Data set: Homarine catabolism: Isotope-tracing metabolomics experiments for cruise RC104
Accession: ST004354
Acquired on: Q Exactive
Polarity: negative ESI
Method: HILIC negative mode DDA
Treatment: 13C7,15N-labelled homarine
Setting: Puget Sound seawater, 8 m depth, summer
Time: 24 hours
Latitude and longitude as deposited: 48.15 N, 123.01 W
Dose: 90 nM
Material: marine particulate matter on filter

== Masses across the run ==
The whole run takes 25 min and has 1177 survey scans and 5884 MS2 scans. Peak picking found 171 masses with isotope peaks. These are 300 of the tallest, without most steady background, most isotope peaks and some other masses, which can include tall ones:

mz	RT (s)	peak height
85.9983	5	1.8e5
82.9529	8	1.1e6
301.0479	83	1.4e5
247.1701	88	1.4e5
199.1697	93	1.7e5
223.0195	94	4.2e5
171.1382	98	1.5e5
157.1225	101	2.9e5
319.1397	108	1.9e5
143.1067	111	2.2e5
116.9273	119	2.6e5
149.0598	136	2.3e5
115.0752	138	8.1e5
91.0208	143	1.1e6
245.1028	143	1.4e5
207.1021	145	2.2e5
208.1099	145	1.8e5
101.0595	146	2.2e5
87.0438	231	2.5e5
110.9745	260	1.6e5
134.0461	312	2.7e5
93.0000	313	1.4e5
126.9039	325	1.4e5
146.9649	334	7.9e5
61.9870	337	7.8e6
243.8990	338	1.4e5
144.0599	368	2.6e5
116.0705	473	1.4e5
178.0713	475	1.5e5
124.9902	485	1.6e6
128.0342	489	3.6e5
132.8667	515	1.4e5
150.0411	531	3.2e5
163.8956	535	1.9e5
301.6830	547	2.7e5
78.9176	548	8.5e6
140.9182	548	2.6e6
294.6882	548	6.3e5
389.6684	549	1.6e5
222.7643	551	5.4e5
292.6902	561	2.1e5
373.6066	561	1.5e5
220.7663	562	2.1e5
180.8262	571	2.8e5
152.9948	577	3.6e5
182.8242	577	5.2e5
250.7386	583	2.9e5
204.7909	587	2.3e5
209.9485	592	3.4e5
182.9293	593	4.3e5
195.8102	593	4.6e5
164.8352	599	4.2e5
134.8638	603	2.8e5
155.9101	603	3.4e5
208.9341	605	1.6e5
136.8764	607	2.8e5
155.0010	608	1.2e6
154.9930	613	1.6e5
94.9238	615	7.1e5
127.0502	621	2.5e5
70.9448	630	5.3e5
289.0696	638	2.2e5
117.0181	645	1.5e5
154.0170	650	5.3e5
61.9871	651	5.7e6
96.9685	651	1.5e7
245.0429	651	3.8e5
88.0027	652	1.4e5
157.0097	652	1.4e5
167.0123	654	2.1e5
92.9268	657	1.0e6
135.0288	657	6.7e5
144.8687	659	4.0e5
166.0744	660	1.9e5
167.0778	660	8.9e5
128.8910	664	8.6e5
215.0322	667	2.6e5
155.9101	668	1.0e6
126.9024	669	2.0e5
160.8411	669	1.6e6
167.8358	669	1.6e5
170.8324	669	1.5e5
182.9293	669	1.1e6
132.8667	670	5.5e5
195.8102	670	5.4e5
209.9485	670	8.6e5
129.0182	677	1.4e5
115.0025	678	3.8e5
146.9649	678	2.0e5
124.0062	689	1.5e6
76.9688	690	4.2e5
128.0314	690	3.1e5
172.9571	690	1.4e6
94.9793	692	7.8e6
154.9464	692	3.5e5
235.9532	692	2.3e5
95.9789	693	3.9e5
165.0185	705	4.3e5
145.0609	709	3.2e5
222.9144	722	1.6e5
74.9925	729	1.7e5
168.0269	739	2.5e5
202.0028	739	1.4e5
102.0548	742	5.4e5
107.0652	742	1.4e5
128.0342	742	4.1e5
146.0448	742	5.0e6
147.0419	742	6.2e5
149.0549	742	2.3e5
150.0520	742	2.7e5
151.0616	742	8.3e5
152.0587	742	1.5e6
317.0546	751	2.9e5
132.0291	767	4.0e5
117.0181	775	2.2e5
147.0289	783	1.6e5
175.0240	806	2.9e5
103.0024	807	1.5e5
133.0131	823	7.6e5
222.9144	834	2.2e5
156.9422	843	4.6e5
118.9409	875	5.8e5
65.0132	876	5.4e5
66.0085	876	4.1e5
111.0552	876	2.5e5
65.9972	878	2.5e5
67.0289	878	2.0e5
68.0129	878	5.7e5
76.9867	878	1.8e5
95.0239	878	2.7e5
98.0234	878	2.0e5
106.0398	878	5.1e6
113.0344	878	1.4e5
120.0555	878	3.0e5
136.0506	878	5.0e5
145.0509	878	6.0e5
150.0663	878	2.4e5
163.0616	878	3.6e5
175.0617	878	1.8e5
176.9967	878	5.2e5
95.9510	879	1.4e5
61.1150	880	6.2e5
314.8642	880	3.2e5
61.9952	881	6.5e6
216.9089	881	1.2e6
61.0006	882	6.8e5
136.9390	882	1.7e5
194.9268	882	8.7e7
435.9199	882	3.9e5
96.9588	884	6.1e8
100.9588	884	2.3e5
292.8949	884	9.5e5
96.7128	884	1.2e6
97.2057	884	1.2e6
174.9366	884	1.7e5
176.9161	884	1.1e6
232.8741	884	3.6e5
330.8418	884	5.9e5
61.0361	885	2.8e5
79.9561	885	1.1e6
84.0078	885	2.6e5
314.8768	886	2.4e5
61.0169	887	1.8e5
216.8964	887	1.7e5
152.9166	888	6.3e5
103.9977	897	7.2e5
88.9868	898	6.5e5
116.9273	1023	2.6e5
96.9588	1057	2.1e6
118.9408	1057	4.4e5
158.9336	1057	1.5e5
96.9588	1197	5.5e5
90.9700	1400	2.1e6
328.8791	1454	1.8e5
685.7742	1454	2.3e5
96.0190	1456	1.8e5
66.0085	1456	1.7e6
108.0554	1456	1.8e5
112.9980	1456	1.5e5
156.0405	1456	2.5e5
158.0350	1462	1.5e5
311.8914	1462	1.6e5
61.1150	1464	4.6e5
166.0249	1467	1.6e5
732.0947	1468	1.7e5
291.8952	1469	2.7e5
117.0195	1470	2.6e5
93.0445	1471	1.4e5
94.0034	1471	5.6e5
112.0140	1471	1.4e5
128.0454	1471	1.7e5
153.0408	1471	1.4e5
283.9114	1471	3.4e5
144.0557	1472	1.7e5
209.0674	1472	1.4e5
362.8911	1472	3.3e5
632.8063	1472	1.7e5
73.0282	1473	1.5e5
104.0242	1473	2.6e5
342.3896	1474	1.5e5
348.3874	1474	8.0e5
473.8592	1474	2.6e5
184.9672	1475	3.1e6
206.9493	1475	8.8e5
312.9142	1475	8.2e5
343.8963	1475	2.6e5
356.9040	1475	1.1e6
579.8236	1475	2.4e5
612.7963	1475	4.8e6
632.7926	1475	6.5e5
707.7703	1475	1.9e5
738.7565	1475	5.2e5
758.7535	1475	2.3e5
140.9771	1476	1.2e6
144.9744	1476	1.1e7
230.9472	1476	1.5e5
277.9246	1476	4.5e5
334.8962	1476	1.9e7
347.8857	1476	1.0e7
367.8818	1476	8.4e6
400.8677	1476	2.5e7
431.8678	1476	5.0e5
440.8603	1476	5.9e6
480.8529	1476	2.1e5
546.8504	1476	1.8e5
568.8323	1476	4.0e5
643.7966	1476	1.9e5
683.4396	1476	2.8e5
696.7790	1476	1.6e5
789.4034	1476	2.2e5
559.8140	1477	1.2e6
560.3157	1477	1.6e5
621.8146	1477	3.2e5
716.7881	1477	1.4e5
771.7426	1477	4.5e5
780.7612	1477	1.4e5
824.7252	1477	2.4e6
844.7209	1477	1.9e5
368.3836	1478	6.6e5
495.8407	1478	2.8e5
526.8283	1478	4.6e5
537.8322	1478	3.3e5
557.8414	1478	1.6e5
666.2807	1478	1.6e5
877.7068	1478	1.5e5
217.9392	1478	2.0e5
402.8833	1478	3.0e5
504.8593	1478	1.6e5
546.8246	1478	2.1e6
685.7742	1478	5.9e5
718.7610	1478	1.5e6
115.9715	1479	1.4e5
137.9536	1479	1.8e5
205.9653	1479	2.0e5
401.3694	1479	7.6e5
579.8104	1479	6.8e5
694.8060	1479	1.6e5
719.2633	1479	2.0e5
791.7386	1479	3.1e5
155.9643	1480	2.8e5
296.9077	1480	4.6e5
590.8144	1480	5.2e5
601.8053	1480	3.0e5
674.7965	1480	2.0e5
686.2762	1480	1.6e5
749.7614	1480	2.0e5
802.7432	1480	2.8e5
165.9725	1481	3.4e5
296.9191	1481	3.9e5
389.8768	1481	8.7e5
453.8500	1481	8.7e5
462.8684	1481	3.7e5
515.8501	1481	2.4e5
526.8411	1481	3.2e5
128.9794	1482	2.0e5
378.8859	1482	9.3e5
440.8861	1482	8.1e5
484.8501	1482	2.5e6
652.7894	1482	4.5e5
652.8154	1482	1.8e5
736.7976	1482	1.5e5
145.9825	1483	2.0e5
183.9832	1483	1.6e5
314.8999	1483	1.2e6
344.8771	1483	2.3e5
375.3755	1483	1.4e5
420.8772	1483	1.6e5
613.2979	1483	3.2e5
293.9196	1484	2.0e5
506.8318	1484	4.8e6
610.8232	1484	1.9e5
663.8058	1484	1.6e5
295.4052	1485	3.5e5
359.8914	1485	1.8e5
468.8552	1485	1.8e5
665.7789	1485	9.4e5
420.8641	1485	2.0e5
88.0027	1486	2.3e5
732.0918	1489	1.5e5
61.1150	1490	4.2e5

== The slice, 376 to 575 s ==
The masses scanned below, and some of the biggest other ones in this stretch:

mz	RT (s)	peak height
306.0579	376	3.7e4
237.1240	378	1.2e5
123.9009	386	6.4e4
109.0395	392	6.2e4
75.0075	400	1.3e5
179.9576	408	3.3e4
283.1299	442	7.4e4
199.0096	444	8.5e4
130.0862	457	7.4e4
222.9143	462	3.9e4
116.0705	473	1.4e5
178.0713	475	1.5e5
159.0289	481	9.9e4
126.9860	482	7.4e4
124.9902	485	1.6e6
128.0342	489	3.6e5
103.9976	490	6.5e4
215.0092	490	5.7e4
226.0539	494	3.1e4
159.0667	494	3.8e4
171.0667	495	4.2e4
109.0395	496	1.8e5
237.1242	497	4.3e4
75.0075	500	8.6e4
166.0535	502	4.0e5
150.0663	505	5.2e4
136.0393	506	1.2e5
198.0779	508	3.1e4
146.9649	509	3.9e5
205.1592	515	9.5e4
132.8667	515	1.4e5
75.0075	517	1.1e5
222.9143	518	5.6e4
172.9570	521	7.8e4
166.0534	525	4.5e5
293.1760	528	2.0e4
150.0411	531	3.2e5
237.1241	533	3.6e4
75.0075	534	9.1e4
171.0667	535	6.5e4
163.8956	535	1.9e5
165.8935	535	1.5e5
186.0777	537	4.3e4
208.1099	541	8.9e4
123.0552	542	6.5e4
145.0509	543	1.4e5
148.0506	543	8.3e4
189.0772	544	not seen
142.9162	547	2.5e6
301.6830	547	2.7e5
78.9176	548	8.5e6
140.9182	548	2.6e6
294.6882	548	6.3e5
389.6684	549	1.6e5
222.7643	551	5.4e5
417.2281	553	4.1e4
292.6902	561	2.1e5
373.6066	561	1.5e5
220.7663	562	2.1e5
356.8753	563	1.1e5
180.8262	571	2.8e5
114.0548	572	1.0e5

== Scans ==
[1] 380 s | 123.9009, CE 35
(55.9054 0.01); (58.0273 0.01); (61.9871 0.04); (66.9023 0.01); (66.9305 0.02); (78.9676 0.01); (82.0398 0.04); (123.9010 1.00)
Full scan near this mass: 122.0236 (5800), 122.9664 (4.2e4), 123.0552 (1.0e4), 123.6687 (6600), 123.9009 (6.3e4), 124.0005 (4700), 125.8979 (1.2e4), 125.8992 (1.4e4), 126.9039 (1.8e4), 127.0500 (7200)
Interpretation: Reads as inorganic or metal-containing ion. (p = 0.65)

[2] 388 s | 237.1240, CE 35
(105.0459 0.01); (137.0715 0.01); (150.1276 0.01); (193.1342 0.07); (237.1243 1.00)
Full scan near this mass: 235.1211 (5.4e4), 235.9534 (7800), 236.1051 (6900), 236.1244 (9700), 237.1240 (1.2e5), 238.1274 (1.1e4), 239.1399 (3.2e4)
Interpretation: Likely formula C12H18N2O3 ([M-H]-, ion C12H17N2O3-). (p = 0.87).
Fragment ions: m/z 105.0459 C6H5N2-; m/z 137.0715 C7H9N2O-; m/z 193.1342 C11H17N2O-; m/z 237.1243 C12H17N2O3- (precursor)
Candidates for C12H18N2O3 [M-H]-, with the chance of each: 41% Secobarbital, C=CCC1(C(C)CCC)C(O)=NC(=O)N=C1O; 4% Flutimide, CC(C)C=C1N=C(CC(C)C)C(=O)N(O)C1=O; 55% not listed

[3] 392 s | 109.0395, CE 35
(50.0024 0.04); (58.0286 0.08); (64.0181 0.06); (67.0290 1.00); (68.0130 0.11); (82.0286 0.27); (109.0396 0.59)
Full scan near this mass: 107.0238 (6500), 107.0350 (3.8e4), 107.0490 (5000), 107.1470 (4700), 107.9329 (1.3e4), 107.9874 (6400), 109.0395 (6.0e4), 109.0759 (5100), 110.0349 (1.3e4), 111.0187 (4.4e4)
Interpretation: Precursor loses HCN to 82.0286, C2H2O to 67.0290.

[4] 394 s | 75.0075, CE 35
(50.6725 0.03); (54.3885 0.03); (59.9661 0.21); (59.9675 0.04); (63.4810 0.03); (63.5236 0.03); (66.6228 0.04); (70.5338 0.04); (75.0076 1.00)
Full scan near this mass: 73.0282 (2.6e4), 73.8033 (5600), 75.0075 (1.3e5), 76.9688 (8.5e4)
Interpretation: Reads as inorganic or metal-containing ion. A better scan would help confirm this. (p = 0.78)

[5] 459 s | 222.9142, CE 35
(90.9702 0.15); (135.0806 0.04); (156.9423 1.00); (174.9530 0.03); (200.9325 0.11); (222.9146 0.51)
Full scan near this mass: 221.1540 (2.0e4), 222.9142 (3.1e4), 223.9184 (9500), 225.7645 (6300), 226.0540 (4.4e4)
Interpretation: Reads as inorganic or metal-containing ion. (p = 0.80)

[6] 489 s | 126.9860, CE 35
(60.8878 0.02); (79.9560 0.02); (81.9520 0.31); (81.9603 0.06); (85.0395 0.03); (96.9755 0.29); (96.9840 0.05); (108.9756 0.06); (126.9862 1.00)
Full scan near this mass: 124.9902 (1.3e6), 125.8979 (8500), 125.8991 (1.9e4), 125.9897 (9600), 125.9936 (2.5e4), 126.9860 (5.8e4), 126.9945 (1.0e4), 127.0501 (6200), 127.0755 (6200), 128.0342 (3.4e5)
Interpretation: Reads as inorganic or metal-containing ion. (p = 0.80)

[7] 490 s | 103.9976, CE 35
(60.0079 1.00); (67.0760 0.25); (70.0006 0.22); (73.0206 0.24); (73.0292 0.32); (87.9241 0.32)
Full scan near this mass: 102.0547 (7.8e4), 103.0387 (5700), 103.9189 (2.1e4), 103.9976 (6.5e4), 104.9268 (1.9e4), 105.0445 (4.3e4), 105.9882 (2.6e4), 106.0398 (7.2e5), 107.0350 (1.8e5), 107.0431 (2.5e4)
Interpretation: Precursor loses CO2 to 60.0079.

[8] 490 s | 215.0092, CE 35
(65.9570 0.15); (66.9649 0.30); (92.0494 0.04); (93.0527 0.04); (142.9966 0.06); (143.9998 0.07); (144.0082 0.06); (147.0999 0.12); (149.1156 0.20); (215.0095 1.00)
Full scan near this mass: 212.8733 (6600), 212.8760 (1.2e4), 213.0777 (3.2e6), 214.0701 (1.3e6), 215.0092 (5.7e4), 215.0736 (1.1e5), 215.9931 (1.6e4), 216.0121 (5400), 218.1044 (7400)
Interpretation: Ion formula probably C10H3N2O4-. The call may need more than this one scan. The spectrum may be mixed.

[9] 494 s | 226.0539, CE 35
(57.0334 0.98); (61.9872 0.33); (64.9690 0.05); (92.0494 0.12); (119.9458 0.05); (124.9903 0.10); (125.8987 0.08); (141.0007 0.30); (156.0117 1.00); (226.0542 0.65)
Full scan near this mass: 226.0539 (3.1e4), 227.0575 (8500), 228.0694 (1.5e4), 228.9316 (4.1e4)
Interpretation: Ion formula probably C10H12NO3S-.

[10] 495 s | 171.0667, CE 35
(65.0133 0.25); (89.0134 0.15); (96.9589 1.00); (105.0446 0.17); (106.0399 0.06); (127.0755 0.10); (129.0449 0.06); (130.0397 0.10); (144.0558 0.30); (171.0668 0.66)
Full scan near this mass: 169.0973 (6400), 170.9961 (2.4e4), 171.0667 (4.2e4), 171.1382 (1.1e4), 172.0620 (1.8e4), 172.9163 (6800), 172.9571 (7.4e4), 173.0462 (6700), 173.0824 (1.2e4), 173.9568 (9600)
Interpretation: Ion formula probably C9H7N4-. The call may need more than this one scan.

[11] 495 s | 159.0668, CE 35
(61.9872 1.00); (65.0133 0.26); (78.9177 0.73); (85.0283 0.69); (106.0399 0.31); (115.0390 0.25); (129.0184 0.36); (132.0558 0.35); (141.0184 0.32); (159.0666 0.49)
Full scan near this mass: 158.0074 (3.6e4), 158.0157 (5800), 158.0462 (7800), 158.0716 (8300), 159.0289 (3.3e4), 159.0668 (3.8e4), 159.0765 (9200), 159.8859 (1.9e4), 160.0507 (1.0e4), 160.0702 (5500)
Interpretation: Ion formula probably C8H7N4-. A better scan would help confirm this. Some main peaks are unassigned, so the spectrum may be mixed. The spectrum may be mixed.

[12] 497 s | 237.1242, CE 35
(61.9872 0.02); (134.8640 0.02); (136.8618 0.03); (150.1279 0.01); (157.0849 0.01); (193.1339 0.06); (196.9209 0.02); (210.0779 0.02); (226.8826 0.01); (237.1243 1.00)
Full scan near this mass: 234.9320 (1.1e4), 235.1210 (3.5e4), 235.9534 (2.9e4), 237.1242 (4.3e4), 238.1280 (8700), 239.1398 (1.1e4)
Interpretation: Reads as inorganic or metal-containing ion. A better scan would help confirm this. (p = 0.78)

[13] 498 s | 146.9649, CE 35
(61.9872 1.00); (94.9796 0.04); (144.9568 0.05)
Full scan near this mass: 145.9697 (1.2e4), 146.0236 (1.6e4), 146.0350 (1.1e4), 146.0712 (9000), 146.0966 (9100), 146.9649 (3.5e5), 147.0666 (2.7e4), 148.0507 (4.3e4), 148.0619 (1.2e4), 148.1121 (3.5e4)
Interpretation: Reads as inorganic or metal-containing ion. A better scan would help confirm this. (p = 0.78)

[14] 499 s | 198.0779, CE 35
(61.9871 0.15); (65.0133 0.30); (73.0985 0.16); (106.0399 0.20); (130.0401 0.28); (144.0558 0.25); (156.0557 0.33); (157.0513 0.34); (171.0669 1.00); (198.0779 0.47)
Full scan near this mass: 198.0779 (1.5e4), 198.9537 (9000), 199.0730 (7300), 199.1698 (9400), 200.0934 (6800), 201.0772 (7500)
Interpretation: Composition C10H8N5-; not identified further. A better scan would help confirm this.

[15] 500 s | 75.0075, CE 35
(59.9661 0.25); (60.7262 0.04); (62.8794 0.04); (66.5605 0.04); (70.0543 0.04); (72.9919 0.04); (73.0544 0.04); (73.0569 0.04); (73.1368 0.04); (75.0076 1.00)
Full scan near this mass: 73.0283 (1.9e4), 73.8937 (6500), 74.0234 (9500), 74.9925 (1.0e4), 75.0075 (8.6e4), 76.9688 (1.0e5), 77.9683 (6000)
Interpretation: Reads as inorganic or metal-containing ion. A better scan would help confirm this. (p = 0.78)

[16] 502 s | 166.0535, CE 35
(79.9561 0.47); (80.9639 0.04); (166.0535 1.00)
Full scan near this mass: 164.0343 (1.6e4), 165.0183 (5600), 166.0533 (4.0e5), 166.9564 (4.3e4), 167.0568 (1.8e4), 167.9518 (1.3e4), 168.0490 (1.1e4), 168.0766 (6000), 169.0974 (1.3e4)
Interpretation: Reads as inorganic or metal-containing ion. A better scan would help confirm this. (p = 0.78)

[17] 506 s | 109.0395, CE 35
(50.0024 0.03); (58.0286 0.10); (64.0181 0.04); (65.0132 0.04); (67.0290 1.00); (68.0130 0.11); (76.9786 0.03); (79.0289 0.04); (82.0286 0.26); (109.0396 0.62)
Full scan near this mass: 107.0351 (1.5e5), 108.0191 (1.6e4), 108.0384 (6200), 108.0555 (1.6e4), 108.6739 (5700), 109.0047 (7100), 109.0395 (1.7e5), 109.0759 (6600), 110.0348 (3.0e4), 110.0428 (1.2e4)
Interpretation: Precursor loses HCN to 82.0286, C2H2O to 67.0290.

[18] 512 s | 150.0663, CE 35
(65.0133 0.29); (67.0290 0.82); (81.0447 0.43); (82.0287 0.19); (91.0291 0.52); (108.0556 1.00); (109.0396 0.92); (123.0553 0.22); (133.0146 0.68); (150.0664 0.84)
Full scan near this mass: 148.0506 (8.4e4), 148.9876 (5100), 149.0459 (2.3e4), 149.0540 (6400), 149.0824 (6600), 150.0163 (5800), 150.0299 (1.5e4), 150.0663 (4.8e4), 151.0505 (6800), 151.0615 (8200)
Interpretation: Precursor loses HCN to 123.0553, C2H2O to 108.0556.

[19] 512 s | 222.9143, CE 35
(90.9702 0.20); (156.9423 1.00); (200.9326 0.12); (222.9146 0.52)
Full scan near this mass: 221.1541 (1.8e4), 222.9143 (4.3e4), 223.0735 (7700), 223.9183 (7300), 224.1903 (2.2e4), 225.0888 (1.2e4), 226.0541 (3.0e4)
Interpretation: Reads as inorganic or metal-containing ion. (p = 0.80)

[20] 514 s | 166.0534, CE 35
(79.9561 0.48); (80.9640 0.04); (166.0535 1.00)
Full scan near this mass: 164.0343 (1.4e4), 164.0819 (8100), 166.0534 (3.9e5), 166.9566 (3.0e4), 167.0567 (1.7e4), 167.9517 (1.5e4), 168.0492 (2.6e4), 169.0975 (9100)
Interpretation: Reads as inorganic or metal-containing ion. A better scan would help confirm this. (p = 0.78)

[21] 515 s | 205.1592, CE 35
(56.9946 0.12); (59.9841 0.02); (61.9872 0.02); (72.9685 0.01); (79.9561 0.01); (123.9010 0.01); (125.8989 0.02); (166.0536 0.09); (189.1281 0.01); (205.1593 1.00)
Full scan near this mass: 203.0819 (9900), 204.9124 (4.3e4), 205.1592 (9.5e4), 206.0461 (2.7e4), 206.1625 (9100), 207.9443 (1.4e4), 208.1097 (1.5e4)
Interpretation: Ion formula probably C14H21O-. A better scan would help confirm this.

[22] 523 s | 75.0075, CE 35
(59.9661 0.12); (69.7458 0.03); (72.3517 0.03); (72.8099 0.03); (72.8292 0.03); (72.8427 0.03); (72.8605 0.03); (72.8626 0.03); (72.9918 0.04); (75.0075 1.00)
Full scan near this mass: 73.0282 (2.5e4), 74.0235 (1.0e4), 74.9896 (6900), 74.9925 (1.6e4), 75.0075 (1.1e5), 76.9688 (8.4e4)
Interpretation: Reads as inorganic or metal-containing ion. A better scan would help confirm this. (p = 0.78)

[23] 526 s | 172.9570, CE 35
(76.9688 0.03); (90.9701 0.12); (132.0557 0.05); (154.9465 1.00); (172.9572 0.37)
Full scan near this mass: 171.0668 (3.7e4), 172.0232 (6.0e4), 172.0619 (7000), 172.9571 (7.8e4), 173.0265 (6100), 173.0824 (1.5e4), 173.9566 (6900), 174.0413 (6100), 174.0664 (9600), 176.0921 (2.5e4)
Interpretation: Precursor loses H2O to 154.9465. Candidate ion formulas, none certain: C7H3Cl2O-, score 0.21.

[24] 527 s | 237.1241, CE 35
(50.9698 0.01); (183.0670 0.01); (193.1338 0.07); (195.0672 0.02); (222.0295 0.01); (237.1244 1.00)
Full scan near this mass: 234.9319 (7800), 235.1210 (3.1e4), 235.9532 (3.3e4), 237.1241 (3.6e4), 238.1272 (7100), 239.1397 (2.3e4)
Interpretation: Reads as inorganic or metal-containing ion. A better scan would help confirm this. (p = 0.78)

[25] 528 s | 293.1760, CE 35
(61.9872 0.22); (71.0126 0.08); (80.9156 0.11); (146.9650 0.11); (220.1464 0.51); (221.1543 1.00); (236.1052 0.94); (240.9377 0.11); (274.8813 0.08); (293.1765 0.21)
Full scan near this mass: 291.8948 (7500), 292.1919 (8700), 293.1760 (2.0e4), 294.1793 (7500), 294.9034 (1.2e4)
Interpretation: Composition C17H25O4-; not identified further. A better scan would help confirm this. (p = 0.98).
Fragment ions: m/z 221.1543 C14H21O2-; m/z 236.1052 C13H16O4-•; m/z 293.1765 C17H25O4- (precursor)

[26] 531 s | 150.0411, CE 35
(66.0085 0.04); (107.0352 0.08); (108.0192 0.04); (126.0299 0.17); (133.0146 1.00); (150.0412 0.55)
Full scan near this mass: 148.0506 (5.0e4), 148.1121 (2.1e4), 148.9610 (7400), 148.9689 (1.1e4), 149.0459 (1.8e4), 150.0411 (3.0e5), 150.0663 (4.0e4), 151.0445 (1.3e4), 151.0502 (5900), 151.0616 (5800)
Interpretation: Precursor loses NH3 to 133.0146. Small ions: 107.0352 C3H7O4-.

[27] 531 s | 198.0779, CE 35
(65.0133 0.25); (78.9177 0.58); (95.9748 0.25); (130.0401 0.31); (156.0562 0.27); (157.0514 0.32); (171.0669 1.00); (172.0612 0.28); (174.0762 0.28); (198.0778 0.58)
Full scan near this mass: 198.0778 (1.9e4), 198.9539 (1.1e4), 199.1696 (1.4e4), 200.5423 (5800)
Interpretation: Precursor loses HCN to 171.0669. Small ions: 171.0669 C8H11O4-, 157.0514 C7H9O4-.

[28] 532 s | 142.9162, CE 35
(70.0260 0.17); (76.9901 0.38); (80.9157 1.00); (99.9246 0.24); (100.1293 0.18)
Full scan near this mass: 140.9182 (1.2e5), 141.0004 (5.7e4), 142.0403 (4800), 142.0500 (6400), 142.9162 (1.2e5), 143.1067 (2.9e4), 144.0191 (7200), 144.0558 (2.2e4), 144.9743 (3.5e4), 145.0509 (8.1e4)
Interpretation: Reads as inorganic or metal-containing ion. A better scan would help confirm this. (p = 0.78)

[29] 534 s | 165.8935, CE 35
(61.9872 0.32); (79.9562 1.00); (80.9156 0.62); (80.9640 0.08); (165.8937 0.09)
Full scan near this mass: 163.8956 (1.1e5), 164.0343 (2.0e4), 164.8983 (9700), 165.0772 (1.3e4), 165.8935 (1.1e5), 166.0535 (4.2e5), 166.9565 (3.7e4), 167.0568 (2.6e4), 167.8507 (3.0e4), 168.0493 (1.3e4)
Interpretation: Reads as inorganic or metal-containing ion. (p = 0.80) The spectrum may be mixed.

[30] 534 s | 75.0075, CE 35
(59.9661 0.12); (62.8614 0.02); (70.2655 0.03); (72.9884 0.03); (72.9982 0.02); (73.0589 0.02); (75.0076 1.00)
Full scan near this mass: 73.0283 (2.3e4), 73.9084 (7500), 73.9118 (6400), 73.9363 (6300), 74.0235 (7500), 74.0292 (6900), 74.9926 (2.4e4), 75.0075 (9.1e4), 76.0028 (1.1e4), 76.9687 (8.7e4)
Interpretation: Reads as inorganic or metal-containing ion. A better scan would help confirm this. (p = 0.78)

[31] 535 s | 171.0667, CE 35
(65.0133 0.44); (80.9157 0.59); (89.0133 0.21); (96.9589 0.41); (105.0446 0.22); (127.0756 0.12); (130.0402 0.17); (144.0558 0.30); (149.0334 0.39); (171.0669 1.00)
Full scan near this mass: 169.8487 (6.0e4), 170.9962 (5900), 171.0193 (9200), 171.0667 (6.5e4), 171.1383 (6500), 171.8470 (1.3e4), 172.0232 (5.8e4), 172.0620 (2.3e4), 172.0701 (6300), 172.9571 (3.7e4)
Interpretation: Ion formula probably C9H7N4-. Another ion of the same compound would help confirm this.

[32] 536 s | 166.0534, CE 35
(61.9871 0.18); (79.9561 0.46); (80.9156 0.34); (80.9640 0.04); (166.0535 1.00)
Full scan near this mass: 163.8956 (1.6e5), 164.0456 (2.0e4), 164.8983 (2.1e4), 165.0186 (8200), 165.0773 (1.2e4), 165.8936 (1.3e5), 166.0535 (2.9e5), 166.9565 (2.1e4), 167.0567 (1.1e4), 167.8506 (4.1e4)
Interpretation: Reads as inorganic or metal-containing ion. (p = 0.80)

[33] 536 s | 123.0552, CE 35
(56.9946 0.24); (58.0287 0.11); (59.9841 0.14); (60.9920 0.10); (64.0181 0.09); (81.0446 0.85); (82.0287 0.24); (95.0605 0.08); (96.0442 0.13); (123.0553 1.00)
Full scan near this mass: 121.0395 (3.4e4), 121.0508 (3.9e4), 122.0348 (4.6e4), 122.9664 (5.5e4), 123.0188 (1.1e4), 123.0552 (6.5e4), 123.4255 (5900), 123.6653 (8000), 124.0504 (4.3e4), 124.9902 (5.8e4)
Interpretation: Precursor loses C2H2O to 81.0446. The spectrum may be mixed.

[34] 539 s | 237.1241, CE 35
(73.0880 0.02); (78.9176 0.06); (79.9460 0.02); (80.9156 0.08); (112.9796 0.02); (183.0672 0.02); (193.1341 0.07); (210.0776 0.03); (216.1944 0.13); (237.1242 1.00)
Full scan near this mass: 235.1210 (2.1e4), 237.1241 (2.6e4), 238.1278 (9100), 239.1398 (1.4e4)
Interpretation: Reads as inorganic or metal-containing ion. A better scan would help confirm this. (p = 0.78)

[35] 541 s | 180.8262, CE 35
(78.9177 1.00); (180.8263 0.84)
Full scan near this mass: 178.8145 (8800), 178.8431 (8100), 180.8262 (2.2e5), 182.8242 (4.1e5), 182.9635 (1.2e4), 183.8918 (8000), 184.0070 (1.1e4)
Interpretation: Reads as inorganic or metal-containing ion. (p = 0.80)

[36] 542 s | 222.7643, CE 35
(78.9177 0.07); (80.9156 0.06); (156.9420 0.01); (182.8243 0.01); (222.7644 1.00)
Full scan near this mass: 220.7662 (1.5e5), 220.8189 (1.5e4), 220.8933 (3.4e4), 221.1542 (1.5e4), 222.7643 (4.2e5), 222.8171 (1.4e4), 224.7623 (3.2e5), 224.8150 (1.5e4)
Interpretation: Reads as inorganic or metal-containing ion. (p = 0.80)

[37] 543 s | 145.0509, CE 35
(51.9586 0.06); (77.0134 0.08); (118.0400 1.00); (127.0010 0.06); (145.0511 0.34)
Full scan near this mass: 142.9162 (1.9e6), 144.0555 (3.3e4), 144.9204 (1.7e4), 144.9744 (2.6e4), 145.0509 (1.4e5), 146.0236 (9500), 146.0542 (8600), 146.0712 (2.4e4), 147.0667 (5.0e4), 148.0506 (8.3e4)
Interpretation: Ion formula probably C6H9O4-. Some main peaks are unassigned, so the spectrum may be mixed.

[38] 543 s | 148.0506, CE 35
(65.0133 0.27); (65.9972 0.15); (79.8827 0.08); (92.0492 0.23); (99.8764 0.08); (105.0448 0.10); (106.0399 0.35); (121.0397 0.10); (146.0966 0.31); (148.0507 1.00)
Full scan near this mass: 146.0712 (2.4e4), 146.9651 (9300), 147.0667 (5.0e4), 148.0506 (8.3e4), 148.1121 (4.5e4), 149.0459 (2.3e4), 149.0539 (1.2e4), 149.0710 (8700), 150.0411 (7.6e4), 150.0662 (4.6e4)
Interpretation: Precursor loses HCN to 121.0397, C2H2O to 106.0399, HNCO to 105.0448.

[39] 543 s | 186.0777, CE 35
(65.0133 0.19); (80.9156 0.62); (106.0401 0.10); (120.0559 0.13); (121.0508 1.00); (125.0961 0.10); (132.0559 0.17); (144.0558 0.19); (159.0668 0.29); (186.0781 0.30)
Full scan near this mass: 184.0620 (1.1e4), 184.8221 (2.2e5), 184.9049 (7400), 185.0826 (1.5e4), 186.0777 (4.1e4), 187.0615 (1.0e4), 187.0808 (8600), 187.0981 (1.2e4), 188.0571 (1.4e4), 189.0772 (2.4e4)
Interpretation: Ion formula probably C9H8N5-. The call may need more than this one scan.

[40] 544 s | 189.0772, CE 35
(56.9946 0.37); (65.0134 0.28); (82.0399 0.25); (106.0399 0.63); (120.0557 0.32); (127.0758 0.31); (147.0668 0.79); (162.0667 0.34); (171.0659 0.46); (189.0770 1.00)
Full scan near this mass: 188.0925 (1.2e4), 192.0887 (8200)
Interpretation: Precursor loses HCN to 162.0667, C2H2O to 147.0668. Small ions: 147.0668 C6H11O4-.

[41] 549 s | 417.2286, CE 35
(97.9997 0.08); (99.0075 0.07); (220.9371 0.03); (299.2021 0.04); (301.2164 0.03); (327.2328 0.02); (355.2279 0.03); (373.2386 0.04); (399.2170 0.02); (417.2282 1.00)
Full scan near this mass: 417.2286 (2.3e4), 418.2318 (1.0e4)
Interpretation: Ion formula probably C24H33O6-. A better scan would help confirm this.

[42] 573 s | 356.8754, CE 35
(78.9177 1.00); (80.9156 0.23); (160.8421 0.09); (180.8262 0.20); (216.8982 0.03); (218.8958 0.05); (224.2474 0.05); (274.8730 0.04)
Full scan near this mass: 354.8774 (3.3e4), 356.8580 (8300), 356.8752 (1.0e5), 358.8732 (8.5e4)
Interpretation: Reads as inorganic or metal-containing ion. (p = 0.65)

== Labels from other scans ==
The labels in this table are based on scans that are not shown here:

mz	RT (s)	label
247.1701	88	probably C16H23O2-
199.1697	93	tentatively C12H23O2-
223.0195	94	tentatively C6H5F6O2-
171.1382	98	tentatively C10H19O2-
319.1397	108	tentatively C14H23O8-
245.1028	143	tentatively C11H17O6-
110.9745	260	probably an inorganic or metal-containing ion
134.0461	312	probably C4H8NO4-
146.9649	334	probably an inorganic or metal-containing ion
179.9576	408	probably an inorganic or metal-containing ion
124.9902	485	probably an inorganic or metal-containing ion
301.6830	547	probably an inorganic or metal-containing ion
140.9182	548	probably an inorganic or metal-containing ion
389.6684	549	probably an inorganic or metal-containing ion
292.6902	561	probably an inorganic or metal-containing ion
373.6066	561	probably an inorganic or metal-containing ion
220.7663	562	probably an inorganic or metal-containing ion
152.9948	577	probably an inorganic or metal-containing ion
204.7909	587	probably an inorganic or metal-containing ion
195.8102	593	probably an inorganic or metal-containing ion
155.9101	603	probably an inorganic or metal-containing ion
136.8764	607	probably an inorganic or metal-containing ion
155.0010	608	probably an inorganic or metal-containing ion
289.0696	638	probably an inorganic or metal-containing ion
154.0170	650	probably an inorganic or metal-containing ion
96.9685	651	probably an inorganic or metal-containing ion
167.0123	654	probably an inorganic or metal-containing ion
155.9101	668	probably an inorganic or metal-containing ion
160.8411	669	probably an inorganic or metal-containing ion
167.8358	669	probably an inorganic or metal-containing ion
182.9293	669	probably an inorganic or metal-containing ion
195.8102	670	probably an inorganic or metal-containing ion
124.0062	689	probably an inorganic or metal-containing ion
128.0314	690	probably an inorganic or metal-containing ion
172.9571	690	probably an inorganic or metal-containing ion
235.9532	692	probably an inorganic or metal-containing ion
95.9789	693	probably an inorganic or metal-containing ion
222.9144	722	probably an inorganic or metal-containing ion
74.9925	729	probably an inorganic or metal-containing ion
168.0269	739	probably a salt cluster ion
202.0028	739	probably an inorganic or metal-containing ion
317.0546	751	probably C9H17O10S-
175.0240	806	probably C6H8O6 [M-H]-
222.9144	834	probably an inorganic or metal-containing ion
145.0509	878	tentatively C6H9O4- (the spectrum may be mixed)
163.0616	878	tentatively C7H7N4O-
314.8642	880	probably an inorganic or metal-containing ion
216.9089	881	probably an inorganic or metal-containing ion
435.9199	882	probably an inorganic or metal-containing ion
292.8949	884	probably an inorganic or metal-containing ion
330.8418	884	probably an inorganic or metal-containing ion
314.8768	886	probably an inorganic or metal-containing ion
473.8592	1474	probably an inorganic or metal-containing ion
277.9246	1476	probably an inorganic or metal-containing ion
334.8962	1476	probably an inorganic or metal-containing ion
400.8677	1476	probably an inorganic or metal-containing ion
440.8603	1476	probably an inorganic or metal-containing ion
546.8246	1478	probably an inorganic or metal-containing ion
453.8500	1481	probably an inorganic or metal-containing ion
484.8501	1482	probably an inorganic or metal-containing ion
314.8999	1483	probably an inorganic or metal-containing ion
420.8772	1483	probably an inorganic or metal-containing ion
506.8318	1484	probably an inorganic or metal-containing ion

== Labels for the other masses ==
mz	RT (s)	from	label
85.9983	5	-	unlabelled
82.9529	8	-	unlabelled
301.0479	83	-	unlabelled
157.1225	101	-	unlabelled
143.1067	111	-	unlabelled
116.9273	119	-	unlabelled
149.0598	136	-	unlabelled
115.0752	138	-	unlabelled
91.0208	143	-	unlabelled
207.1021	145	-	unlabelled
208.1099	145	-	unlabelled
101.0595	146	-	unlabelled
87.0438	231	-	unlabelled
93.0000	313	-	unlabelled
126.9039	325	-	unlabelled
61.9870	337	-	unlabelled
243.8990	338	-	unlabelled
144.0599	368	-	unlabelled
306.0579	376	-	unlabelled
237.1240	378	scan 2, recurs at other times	probably C12H18N2O3 [M-H]- (perhaps background, or a peak's tail)
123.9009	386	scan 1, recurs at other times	probably an inorganic or metal-containing ion (perhaps background, or a peak's tail)
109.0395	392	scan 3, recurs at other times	unlabelled (perhaps background, or a peak's tail)
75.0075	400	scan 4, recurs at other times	probably an inorganic or metal-containing ion (perhaps background, or a peak's tail)
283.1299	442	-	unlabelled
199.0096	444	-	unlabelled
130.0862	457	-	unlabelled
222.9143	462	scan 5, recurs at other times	probably an inorganic or metal-containing ion (perhaps background, or a peak's tail)
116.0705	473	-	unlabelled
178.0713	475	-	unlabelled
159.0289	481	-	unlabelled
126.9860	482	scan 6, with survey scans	probably an isotope peak of 124.9902
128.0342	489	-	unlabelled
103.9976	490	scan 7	unlabelled
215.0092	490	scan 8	tentatively C10H3N2O4- (the spectrum may be mixed)
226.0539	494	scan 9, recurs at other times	tentatively C10H12NO3S- (perhaps background, or a peak's tail)
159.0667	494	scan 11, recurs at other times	tentatively C8H7N4- (the spectrum may be mixed) (perhaps background, or a peak's tail)
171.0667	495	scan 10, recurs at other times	tentatively C9H7N4- (perhaps background, or a peak's tail)
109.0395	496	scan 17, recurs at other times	unlabelled (perhaps background, or a peak's tail)
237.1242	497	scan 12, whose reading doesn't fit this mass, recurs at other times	unlabelled (perhaps background, or a peak's tail)
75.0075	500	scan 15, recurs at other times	probably an inorganic or metal-containing ion (perhaps background, or a peak's tail)
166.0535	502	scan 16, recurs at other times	probably an inorganic or metal-containing ion (perhaps background, or a peak's tail)
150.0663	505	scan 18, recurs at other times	unlabelled (perhaps background, or a peak's tail)
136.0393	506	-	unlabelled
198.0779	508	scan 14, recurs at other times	probably C10H8N5- (perhaps background, or a peak's tail)
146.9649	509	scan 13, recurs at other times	probably an inorganic or metal-containing ion (perhaps background, or a peak's tail)
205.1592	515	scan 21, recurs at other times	tentatively C14H21O- (perhaps background, or a peak's tail)
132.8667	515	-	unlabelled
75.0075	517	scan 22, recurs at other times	probably an inorganic or metal-containing ion (perhaps background, or a peak's tail)
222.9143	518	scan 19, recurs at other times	probably an inorganic or metal-containing ion (perhaps background, or a peak's tail)
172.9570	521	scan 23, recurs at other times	unlabelled (perhaps background, or a peak's tail)
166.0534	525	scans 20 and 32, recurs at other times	probably an inorganic or metal-containing ion (perhaps background, or a peak's tail)
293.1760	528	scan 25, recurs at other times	probably C17H25O4- (perhaps background, or a peak's tail)
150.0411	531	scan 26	unlabelled
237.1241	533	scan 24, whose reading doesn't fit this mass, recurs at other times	unlabelled (perhaps background, or a peak's tail)
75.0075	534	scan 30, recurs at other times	probably an inorganic or metal-containing ion (perhaps background, or a peak's tail)
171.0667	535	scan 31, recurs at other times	tentatively C9H7N4- (perhaps background, or a peak's tail)
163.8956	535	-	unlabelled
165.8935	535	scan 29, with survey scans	probably an isotope peak of 163.8956
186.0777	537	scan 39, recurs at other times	tentatively C9H8N5- (perhaps background, or a peak's tail)
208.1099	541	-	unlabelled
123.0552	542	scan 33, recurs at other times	unlabelled (perhaps background, or a peak's tail)
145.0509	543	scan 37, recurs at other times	tentatively C6H9O4- (the spectrum may be mixed) (perhaps background, or a peak's tail)
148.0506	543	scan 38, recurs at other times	unlabelled (perhaps background, or a peak's tail)
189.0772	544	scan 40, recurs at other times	unlabelled (perhaps background, or a peak's tail)
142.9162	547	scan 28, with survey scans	probably an isotope peak of 140.9182
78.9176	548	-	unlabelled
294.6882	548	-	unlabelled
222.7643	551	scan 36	probably an inorganic or metal-containing ion
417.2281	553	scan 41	tentatively C24H33O6-
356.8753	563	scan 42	probably an inorganic or metal-containing ion
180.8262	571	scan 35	probably an inorganic or metal-containing ion
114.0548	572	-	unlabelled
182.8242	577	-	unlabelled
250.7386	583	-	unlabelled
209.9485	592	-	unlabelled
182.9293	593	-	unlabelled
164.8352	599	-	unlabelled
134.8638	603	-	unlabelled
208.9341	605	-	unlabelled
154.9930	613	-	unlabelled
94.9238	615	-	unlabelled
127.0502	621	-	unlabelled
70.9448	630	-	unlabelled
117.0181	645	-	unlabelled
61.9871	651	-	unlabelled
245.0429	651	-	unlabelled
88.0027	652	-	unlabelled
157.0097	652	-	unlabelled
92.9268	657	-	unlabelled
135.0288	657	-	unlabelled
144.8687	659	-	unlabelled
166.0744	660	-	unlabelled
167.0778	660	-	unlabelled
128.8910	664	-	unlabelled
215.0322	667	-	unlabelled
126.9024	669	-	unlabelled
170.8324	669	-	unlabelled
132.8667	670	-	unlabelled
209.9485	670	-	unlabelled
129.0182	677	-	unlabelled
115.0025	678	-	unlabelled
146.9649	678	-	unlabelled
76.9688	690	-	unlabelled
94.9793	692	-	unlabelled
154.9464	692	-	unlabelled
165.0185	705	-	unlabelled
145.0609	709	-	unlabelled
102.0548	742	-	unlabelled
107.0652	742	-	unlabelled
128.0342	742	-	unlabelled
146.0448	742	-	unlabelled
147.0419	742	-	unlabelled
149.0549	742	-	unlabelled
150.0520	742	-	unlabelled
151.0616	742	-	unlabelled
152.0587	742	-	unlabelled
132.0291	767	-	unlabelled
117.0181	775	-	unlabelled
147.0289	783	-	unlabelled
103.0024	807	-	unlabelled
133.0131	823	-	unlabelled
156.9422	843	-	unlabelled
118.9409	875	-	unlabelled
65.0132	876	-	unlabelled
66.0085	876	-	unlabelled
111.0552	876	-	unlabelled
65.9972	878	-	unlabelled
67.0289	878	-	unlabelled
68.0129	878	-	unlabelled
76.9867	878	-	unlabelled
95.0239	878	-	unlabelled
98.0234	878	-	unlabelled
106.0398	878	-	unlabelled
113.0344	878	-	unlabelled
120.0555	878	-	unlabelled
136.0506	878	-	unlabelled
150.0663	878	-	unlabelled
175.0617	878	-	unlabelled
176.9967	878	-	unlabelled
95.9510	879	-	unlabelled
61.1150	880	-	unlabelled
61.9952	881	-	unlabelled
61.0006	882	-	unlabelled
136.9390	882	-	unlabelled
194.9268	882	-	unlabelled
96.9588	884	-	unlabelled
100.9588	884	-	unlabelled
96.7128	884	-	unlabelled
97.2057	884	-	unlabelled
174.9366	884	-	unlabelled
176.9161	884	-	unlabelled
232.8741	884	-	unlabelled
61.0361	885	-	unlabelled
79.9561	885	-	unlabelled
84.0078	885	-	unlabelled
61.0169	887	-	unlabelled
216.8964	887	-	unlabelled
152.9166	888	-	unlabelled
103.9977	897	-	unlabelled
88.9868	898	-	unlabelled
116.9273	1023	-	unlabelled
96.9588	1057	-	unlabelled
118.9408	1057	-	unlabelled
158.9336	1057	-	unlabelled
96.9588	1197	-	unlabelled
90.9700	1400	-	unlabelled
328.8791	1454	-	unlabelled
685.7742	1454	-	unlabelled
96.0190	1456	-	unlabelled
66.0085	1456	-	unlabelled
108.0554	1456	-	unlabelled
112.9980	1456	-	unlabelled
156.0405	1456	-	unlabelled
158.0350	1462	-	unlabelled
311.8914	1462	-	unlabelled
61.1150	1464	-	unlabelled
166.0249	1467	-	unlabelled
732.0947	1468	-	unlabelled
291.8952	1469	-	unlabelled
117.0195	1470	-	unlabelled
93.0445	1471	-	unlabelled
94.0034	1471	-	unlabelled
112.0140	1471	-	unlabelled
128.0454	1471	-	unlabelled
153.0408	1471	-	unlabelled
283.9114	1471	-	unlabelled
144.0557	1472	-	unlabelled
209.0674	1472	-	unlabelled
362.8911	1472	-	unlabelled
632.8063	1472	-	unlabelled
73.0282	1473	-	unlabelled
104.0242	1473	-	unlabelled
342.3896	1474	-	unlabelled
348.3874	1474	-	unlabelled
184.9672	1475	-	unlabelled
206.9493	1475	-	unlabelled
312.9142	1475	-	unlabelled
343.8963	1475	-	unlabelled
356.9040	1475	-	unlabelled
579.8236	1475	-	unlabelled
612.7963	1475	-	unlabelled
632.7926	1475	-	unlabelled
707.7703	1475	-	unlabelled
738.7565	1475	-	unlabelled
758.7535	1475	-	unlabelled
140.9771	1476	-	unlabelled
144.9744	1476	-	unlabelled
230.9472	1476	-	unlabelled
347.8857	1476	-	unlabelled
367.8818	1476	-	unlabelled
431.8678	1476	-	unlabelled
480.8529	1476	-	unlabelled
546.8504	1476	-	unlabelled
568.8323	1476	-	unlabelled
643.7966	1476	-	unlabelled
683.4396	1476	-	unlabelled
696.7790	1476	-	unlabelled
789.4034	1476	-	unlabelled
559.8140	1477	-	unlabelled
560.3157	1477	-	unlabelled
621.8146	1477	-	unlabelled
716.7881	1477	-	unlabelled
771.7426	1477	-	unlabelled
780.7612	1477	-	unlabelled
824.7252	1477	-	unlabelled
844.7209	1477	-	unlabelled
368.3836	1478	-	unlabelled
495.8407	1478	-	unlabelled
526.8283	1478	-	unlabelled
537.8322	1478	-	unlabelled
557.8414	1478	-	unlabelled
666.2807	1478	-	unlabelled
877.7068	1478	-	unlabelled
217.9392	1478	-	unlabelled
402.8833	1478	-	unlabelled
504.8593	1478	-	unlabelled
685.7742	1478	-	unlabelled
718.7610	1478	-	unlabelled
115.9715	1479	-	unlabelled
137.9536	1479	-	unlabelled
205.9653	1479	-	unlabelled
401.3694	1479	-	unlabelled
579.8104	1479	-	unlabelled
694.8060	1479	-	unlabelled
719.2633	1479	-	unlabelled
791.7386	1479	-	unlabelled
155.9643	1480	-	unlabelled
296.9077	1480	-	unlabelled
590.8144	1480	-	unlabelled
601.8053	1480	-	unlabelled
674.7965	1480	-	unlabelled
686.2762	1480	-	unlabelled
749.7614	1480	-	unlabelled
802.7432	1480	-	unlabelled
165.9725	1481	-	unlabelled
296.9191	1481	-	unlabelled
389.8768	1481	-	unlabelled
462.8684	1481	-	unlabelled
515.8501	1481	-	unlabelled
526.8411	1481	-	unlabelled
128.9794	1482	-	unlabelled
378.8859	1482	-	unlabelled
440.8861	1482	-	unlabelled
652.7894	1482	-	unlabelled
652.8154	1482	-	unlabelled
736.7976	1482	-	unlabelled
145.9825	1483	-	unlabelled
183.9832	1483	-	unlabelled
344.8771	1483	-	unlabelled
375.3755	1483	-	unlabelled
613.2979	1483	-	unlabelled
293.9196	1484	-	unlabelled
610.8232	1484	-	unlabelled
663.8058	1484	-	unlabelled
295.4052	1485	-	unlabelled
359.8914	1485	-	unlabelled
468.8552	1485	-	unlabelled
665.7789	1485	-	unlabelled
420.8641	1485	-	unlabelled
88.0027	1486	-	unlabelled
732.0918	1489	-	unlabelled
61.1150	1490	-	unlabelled